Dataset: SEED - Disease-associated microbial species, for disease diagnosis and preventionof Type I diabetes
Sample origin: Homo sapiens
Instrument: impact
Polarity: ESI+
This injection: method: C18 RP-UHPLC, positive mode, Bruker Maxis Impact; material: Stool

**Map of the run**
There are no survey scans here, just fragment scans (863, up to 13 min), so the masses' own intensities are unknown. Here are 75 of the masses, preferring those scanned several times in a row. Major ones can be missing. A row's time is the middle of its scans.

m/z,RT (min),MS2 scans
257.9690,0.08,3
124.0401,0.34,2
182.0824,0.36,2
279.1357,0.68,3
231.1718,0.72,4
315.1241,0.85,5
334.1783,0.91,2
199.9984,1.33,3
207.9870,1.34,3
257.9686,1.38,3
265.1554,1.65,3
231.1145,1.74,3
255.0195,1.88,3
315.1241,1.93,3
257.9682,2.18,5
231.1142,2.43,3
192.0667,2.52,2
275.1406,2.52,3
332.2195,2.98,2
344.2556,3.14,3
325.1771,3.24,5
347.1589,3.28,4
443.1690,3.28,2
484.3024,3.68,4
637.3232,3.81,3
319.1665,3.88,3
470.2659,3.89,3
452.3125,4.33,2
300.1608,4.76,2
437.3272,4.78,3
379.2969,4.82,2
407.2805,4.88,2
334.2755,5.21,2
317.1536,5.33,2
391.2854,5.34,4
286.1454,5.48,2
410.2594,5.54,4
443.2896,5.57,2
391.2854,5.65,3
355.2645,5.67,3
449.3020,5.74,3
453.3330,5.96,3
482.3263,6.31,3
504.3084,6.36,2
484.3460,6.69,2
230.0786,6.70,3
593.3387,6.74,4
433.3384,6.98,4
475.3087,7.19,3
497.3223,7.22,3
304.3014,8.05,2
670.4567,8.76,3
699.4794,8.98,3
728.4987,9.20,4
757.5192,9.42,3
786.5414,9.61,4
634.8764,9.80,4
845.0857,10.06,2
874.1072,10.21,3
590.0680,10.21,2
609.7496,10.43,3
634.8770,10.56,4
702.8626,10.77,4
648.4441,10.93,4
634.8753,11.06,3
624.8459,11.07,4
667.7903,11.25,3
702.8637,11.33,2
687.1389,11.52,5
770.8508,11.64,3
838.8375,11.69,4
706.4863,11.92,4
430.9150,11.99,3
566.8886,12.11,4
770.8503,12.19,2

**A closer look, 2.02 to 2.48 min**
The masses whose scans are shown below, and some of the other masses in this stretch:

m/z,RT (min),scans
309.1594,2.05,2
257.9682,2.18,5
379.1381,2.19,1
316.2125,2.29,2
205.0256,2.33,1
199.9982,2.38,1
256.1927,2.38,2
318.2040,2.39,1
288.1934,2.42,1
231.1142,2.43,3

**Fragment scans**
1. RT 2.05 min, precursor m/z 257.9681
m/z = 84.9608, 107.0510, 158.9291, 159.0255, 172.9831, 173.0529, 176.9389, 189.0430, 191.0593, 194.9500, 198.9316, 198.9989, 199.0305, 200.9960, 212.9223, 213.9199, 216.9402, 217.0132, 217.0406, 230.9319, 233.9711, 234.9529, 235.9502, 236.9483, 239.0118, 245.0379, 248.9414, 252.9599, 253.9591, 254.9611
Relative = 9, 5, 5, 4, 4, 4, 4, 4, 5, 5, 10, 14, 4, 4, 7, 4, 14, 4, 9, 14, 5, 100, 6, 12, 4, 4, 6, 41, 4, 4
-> Likely inorganic or metal-containing ion. Confidence 0.80.

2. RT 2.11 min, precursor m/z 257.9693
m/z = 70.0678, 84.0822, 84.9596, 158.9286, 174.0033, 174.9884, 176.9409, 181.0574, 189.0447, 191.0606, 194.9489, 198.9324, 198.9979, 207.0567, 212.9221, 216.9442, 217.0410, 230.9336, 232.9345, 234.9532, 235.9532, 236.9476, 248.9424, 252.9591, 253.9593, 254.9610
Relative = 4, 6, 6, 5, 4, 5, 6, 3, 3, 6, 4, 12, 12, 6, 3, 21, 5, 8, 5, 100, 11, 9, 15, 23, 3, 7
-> Likely inorganic or metal-containing ion. Confidence 0.80.

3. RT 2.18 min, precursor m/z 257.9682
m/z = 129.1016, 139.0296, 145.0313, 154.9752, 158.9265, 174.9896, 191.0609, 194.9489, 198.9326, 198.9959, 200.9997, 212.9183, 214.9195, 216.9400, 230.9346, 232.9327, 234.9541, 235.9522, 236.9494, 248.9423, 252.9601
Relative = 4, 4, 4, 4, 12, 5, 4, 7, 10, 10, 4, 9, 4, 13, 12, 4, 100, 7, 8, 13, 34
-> Likely inorganic or metal-containing ion. Confidence 0.80.

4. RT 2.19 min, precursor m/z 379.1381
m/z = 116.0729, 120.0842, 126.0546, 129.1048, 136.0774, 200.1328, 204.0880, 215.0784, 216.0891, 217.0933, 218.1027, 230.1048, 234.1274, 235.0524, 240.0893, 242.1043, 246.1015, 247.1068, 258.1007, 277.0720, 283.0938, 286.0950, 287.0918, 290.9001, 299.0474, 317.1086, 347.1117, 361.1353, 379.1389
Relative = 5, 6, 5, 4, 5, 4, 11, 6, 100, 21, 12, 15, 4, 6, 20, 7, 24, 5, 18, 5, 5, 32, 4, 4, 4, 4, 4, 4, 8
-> Likely formula C15H18N6O6 ([M+H]+, ion C15H19N6O6+). Confidence 0.88.
Possible structures for C15H18N6O6 [M+H]+ (probability):
- COC(=O)NC(C(=O)O)C(O)Cc1c(C)nc2n(C)c3nc[nH]c3c(=O)n12 (in silico) 0.22
- not listed 0.78
Peaks:
- 136.0774: C8H10NO+
- 215.0784: C7H11N4O4+
- 246.1015: C11H12N5O2+
- 286.0950: C13H12N5O3+ (C2H7NO3 lost)
- 287.0918: C12H11N6O3+ (C3H8O3 lost)
- 347.1117: C14H15N6O5+ (CH4O lost)
- 379.1389: C15H19N6O6+ precursor

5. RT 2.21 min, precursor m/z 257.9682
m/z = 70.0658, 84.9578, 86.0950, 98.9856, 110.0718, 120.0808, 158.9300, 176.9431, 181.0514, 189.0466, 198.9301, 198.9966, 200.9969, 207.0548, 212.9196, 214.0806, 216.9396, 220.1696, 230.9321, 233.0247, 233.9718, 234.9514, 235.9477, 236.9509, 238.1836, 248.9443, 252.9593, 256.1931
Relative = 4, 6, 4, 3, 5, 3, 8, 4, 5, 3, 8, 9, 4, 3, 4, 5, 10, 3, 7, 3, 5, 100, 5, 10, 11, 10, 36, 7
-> Likely inorganic or metal-containing ion. Confidence 0.80.

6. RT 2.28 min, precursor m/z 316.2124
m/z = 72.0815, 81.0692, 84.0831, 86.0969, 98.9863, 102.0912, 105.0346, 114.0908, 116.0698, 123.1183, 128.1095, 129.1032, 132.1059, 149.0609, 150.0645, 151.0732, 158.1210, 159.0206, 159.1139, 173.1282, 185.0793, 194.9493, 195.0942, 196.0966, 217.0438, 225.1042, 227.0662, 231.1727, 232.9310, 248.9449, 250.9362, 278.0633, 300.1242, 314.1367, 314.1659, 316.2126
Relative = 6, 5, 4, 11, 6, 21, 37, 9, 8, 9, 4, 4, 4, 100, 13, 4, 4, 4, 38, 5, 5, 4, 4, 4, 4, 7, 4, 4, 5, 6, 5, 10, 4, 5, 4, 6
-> Tentative composition C16H30NO5+. This scan alone may not settle the call. Confidence 0.76.
Possible structures for C16H26O5 [M+NH4]+ (probability):
- CCCCCC(=O)CCC1C(O)CC(=O)C1CCC(=O)O 0.07
- 13,14-dihydro-15-keto-tetranor Prostaglandin D2, CCCCCC(=O)CCC1C(=O)CC(O)C1CCC(=O)O 0.05
- not listed 0.88
Peaks:
- 72.0815: C4H10N+
- 86.0969: C5H12N+
- 102.0912: C5H12NO+
- 105.0346: C7H5O+
- 123.1183: C9H15+
- 149.0609: C9H9O2+
- 316.2126: C16H30NO5+ precursor

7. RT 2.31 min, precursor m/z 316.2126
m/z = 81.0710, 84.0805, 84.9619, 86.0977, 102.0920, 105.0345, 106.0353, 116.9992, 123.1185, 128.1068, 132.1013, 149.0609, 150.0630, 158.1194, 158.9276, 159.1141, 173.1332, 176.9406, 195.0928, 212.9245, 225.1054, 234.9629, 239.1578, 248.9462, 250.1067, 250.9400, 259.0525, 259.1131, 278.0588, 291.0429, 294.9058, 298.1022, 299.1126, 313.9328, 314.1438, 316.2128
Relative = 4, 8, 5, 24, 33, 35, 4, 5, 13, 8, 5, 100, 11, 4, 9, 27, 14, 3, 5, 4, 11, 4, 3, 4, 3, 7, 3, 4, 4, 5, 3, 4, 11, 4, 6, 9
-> Tentative composition C16H30NO5+. This scan alone may not settle the call. Confidence 0.73.
Possible structures for C16H26O5 [M+NH4]+ (probability):
- CCCCCC(=O)CCC1C(O)CC(=O)C1CCC(=O)O 0.06
- 13,14-dihydro-15-keto-tetranor Prostaglandin D2, CCCCCC(=O)CCC1C(=O)CC(O)C1CCC(=O)O 0.04
- not listed 0.90
Peaks:
- 84.0805: C5H10N+
- 86.0977: C5H12N+
- 102.0920: C5H12NO+
- 105.0345: C7H5O+
- 123.1185: C9H15+
- 128.1068: C7H14NO+
- 149.0609: C9H9O2+
- 158.1194: C8H16NO2+
- 173.1332: C13H17+
- 316.2128: C16H30NO5+ precursor

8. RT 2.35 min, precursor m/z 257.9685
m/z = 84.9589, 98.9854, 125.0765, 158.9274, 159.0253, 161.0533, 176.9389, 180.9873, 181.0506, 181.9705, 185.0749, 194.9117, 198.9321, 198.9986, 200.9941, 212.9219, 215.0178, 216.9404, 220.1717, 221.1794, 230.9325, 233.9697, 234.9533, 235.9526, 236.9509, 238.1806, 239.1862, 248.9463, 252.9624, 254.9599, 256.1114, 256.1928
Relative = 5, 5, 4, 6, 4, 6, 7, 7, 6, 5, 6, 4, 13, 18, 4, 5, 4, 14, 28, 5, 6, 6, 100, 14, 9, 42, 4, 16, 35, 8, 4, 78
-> Likely inorganic or metal-containing ion. This scan alone may not settle the call. Confidence 0.75.

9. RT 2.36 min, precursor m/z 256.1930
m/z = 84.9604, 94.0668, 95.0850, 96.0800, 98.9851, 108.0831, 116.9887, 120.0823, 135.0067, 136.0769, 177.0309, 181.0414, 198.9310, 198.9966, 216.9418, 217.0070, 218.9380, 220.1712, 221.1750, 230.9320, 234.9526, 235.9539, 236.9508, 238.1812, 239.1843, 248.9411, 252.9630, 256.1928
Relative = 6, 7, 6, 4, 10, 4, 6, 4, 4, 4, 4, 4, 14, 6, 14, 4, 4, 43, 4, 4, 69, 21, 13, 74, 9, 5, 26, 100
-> Composition C14H26NO3+; not identified further. This scan alone may not settle the call.

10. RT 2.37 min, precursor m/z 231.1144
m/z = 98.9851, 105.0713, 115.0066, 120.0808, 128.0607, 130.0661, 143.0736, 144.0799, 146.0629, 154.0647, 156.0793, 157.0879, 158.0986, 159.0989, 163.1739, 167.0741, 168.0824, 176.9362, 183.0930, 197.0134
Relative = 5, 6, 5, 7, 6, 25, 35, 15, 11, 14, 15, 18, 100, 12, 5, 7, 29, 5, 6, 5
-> [M+H]+ of C13H14N2O2, probably Tetrahydroharman-3-carboxylic acid, CC1NC(C(=O)O)Cc2c1[nH]c1ccccc21. Confidence 0.84. Likely class: Harmala alkaloids.
Possible structures for C13H14N2O2 [M+H]+ (probability):
- Tetrahydroharman-3-carboxylic acid, CC1NC(C(=O)O)Cc2c1[nH]c1ccccc21 0.84
- not listed 0.16
Peaks:
- 105.0713: C8H9+
- 120.0808: C8H10N+
- 130.0661: C9H8N+ indolylmethyl (quinolinium)
- 143.0736: C10H9N+•
- 158.0986: C11H12N+ (C2H3NO2 lost)
- 168.0824: C12H10N+ (CH5NO2 lost)
- 183.0930: C12H11N2+ (CH4O2 lost)

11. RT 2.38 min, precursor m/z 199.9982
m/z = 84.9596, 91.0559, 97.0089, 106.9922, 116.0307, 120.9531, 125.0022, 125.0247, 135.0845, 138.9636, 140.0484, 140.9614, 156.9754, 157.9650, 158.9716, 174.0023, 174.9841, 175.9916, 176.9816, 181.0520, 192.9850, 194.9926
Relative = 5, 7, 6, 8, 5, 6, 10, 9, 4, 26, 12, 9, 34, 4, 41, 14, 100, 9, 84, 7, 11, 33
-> Likely inorganic or metal-containing ion. Confidence 0.80.

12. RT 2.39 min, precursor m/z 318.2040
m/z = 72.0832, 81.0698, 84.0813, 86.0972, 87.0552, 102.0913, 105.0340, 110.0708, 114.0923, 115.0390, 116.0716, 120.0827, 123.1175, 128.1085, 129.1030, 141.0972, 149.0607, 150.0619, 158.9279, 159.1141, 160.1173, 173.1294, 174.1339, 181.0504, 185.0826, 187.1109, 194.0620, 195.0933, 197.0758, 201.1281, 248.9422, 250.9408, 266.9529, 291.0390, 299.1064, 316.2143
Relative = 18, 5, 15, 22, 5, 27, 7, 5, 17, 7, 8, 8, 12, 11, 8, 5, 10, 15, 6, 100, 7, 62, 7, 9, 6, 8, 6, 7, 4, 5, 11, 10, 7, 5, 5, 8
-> By mass alone: 128.1085 C7H14NO+, 123.1175 C9H15+, 120.0827 C8H10N+, 116.0716 C5H10NO2+, 86.0972 C5H12N+, 84.0813 C5H10N+. Often a marker: 86.0972 (leucine or isoleucine immonium); isomers are possible. Candidate ion formulas, none certain: C14H28N3O5+, score 0.20. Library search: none.

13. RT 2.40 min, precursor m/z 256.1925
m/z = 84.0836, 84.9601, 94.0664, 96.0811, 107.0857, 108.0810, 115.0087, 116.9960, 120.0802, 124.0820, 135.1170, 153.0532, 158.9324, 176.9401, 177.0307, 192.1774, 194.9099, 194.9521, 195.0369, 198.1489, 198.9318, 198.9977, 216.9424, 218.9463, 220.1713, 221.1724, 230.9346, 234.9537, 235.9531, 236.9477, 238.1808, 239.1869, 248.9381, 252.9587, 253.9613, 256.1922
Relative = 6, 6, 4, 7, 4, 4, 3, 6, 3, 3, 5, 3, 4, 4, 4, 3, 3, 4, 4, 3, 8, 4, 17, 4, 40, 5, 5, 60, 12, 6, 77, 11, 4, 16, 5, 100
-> Composition C14H26NO3+; not identified further. This scan alone may not settle the call.

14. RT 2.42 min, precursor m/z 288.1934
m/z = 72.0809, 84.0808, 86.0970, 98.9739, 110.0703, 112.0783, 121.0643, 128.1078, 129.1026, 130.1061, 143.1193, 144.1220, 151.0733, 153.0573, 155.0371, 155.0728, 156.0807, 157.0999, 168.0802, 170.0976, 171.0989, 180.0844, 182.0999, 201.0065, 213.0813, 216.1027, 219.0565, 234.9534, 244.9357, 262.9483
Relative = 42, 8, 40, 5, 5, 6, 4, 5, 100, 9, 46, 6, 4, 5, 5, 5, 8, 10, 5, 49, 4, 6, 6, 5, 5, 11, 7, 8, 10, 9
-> Likely formula C13H25N3O4 ([M+H]+, ion C13H26N3O4+). Confidence 0.89.
Peaks:
- 72.0809: C4H10N+
- 84.0808: C5H10N+
- 86.0970: C5H12N+
- 128.1078: C7H14NO+
- 129.1026: C6H13N2O+
- 143.1193: C7H15N2O+
- 151.0733: C4H11N2O4+
- 156.0807: C11H10N+
- 170.0976: C12H12N+

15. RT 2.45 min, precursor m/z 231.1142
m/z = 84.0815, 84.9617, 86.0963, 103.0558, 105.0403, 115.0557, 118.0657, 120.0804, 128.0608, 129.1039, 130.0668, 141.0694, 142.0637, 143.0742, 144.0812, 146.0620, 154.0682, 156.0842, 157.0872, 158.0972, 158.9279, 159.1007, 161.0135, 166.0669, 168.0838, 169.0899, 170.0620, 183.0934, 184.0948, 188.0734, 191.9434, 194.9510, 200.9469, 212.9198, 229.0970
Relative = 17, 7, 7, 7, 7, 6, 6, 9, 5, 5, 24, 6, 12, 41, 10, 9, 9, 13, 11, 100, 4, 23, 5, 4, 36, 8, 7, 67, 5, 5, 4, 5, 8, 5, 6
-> Formula C13H14N2O2, ion [M+H]+. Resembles Tetrahydroharman-3-carboxylic acid (CC1NC(C(=O)O)Cc2c1[nH]c1ccccc21) but not peak for peak; possibly an isomer. (Harmala alkaloids).
Peaks:
- 118.0657: C8H8N+
- 130.0668: C9H8N+
- 143.0742: C10H9N+•
- 144.0812: C10H10N+ (C3H5NO2 lost)
- 146.0620: C9H8NO+ (C4H7NO lost)
- 158.0972: C11H12N+ (C2H3NO2 lost)
- 188.0734: C11H10NO2+ (C2H5N lost)

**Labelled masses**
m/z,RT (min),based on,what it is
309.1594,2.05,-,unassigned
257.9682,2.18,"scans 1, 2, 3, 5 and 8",probably an inorganic or metal-containing ion
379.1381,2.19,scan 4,probably C15H18N6O6 [M+H]+
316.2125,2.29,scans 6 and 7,tentatively C16H30NO5+
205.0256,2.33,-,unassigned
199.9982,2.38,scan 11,probably an inorganic or metal-containing ion
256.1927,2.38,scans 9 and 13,probably C14H26NO3+
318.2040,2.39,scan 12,unassigned
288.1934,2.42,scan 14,probably C13H25N3O4 [M+H]+
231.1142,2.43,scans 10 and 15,"likely Tetrahydroharman-3-carboxylic acid, C13H14N2O2 [M+H]+"